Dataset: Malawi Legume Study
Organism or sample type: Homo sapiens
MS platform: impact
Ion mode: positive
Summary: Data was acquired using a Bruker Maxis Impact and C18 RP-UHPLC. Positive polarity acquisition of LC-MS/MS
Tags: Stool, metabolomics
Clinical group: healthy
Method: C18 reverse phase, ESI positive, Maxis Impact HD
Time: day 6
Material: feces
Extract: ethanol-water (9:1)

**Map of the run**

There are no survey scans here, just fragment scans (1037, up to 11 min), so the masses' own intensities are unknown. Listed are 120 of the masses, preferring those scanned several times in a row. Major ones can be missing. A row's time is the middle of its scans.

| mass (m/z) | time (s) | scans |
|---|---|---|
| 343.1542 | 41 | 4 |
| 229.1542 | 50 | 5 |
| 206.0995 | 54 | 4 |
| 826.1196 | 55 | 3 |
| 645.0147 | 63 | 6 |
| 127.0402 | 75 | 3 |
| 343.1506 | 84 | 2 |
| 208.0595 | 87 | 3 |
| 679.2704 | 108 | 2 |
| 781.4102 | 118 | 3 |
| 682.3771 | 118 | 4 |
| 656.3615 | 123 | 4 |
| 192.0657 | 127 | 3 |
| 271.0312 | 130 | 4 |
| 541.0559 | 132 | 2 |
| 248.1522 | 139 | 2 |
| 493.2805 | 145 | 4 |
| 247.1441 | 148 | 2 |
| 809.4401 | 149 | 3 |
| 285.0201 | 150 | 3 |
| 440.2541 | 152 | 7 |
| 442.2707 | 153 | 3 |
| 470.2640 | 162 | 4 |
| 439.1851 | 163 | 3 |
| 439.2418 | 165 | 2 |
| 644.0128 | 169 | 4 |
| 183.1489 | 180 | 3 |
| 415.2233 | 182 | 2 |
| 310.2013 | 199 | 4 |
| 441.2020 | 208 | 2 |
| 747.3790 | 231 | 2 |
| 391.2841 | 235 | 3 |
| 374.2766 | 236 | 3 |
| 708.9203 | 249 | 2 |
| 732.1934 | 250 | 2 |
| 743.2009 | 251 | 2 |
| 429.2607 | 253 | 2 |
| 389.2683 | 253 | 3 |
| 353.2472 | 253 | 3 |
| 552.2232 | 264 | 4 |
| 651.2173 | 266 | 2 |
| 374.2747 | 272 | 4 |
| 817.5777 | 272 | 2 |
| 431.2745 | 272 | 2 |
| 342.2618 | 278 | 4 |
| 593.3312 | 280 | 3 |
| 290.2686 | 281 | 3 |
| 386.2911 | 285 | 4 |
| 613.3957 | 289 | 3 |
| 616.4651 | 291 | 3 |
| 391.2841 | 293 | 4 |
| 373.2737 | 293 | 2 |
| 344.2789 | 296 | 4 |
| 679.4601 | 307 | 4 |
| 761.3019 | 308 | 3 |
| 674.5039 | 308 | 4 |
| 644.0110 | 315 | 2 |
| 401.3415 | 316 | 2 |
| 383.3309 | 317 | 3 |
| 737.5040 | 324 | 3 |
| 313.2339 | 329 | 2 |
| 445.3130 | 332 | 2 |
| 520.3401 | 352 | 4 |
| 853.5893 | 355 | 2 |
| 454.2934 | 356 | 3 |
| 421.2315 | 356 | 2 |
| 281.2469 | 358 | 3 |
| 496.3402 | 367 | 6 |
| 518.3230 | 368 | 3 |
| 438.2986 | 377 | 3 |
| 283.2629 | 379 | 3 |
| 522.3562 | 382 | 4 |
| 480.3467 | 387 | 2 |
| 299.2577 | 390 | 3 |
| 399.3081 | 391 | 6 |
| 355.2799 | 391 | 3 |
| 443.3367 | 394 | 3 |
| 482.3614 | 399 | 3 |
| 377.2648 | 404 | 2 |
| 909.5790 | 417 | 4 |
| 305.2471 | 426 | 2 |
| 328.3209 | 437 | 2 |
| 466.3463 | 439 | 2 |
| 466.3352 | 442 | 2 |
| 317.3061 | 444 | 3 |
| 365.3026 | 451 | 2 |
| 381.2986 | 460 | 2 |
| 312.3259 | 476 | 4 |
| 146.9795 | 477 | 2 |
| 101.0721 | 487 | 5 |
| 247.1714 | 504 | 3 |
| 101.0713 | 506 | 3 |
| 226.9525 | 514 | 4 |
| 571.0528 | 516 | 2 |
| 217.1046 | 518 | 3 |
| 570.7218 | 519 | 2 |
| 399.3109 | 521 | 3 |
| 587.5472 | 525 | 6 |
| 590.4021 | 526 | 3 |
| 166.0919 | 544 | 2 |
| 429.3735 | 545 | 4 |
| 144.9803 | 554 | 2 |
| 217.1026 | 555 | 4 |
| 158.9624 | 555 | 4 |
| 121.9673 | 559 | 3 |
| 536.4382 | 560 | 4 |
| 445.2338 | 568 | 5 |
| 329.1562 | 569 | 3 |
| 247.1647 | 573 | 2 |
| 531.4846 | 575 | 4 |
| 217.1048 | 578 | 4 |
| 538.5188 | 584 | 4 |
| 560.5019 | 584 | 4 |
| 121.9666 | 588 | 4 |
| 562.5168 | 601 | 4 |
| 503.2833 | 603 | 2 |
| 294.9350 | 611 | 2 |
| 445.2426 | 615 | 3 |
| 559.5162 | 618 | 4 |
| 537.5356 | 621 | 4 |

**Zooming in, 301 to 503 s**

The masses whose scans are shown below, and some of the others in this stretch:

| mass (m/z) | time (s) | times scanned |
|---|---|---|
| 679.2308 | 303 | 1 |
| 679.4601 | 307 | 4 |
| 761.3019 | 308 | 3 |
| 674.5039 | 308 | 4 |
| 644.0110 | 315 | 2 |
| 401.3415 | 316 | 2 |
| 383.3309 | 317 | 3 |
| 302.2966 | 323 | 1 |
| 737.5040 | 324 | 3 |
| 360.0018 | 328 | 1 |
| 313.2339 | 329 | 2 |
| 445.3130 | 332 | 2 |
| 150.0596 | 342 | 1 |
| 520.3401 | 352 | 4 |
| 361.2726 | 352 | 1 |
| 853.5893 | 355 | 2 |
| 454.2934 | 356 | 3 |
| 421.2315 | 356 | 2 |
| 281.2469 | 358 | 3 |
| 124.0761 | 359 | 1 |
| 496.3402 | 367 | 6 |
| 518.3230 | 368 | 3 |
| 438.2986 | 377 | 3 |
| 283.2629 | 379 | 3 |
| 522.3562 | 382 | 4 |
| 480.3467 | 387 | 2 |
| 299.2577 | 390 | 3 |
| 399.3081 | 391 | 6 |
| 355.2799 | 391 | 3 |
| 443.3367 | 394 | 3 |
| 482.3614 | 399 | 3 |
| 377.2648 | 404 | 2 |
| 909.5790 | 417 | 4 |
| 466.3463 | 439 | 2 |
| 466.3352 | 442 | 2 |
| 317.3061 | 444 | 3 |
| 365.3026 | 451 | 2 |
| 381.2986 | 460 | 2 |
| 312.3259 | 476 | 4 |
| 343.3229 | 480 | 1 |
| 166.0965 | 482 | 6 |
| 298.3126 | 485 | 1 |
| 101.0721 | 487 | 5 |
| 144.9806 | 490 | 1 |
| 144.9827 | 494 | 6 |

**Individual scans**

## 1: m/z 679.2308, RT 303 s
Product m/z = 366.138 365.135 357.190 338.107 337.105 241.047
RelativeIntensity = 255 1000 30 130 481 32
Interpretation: Formula candidates: C26H39N4O17+ 0.12. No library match.

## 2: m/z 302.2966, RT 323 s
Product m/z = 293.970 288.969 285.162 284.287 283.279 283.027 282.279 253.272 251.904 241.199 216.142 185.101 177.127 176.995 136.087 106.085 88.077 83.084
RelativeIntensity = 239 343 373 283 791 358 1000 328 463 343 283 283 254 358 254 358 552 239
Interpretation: Neutral losses: H2O to 284.287. By mass alone: 88.077 C4H10NO+, 83.084 C6H11+. No confident formula. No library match.

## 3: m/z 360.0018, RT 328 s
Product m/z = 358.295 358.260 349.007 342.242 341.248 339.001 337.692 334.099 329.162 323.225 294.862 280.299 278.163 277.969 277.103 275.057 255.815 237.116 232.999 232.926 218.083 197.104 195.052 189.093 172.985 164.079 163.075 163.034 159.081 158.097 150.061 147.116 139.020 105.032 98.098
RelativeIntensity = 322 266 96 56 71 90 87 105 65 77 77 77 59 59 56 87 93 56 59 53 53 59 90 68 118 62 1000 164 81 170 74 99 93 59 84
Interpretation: By mass alone: 158.097 C11H12N+, 98.098 C6H12N+. No confident formula. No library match.

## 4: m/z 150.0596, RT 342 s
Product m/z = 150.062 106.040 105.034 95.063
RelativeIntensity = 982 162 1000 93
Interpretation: Ion formula probably C7H10NaO2+. The selected precursor is its M+1 isotope peak.

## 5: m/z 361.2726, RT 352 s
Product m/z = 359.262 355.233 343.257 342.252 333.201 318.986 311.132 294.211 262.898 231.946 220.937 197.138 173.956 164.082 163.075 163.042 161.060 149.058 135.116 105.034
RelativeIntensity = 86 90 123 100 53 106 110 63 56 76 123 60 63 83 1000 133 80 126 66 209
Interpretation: The ion is C23H37O3+. A better scan would help confirm this.
Fragment ions:
105.034 = C7H5O+
135.116 = C10H15+
161.060 = C10H9O2+
163.075 = C10H11O2+
Possible structures for C23H36O3 [M+H]+ (probability):
CCC=CCC(O)CCC=CCCCCCCCc1cc(O)cc(O)c1: 0.06
Hansfordiol D, CC(O)CCCC=CCC=CCCCCCCCc1cc(O)cc(O)c1: 0.04
1-(3,5-dihydroxyphenyl)heptadec-10-en-2-one, CCCCCCC=CCCCCCCCC(=O)Cc1cc(O)cc(O)c1: 0.03
not listed: 0.87

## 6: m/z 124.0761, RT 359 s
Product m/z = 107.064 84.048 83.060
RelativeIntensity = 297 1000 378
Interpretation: Ion formula probably C7H10NO+.

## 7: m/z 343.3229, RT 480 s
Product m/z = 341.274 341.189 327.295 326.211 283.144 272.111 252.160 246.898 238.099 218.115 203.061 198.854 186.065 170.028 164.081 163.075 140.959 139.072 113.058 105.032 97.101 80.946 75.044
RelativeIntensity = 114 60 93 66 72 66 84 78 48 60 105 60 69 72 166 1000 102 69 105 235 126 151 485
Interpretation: Ion formula probably C21H43O3+. A better scan would help confirm this.

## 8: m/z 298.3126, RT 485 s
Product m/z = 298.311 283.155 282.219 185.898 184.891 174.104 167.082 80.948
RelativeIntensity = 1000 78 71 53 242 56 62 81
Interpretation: Ion formula probably C19H40NO+. A better scan would help confirm this.

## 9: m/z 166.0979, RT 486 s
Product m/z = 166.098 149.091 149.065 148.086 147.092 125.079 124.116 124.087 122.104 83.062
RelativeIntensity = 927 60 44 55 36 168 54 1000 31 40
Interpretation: Ion formula probably C8H12N3O+. A better scan would help confirm this.
Fragment ions:
124.087 = C6H10N3+
148.086 = C8H10N3+
166.098 = C8H12N3O+ precursor
Possible structures for C8H11N3O [M+H]+ (probability):
N-(4,6-dimethylpyrimidin-2-yl)acetamide, CC(=O)Nc1nc(C)cc(C)n1: 0.22
N-(2,4-diaminophenyl)acetamide, CC(=O)Nc1ccc(N)cc1N: 0.03
not listed: 0.75

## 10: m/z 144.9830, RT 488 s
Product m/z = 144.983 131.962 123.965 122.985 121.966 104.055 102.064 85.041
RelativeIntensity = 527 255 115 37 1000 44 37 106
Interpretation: Reads as inorganic or metal-containing ion.

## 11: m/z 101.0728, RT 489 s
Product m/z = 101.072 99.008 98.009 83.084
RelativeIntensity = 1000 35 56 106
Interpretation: Ion formula probably C4H9N2O+.

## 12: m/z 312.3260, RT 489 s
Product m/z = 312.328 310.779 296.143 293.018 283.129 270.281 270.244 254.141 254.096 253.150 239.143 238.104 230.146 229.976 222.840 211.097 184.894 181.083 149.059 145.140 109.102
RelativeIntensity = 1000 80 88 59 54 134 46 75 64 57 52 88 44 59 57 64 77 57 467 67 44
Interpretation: Ion formula probably C20H42NO+. A better scan would help confirm this.

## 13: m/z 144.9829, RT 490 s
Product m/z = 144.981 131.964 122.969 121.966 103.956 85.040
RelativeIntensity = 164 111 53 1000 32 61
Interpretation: Reads as inorganic or metal-containing ion.

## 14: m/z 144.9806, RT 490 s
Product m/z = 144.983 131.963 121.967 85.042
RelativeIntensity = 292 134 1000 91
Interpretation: Reads as inorganic or metal-containing ion.

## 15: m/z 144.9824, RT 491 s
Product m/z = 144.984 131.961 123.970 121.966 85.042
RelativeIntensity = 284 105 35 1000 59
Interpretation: Reads as inorganic or metal-containing ion.

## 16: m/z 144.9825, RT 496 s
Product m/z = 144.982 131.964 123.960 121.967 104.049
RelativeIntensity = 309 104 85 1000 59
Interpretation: Reads as inorganic or metal-containing ion.

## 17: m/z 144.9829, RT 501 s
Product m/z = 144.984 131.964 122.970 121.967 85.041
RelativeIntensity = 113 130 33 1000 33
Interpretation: Ion formula probably C5H2N2NaS+. This spectrum alone may not be enough to confirm it. Much of the strong signal is not assigned to this ion.

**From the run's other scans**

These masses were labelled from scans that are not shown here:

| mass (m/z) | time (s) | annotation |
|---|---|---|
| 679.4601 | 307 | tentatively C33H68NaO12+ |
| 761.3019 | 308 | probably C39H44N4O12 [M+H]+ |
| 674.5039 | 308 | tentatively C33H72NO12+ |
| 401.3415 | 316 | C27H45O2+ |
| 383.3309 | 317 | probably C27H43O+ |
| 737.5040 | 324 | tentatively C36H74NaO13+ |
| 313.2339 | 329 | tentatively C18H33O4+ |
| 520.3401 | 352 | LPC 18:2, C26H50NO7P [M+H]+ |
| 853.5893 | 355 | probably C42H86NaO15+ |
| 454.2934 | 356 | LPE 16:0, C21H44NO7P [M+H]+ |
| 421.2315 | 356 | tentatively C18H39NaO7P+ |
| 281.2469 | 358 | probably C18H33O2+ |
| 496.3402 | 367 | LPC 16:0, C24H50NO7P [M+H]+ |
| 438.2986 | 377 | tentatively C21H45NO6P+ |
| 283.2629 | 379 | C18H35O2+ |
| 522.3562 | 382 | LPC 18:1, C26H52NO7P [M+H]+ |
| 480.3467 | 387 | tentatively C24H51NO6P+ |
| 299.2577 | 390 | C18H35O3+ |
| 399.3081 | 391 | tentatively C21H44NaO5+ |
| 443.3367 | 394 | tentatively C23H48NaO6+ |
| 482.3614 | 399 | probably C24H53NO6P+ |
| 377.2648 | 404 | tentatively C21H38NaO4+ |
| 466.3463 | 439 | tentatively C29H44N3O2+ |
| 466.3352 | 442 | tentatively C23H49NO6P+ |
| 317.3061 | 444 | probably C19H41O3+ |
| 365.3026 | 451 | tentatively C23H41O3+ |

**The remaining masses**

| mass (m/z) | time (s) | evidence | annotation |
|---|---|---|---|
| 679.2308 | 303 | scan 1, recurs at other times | unknown (perhaps background, or a peak's tail) |
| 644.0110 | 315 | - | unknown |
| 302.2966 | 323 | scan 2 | unknown |
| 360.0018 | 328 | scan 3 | unknown |
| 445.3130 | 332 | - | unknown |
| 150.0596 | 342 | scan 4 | perhaps an isotope peak of C7H10NaO2+ |
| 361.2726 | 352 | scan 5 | probably C23H37O3+ |
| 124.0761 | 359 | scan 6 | tentatively C7H10NO+ |
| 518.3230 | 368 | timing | probably [M+Na]+ of the molecule that gives 496.3402 (LPC 16:0) |
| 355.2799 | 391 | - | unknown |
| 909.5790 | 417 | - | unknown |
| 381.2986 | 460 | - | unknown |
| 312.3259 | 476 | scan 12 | tentatively C20H42NO+ |
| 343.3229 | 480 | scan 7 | tentatively C21H43O3+ |
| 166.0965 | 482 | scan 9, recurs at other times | tentatively C8H12N3O+ (perhaps background, or a peak's tail) |
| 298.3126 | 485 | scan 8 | tentatively C19H40NO+ |
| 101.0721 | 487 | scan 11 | tentatively C4H9N2O+ |
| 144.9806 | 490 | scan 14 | probably an inorganic or metal-containing ion |
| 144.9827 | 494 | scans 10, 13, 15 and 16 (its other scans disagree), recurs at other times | probably an inorganic or metal-containing ion (perhaps background, or a peak's tail) |

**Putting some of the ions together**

- At 367 s, 2 masses probably come from one molecule, LPC 16:0 (C24H50NO7P): 496.3402 [M+H]+ and 518.3230 [M+Na]+.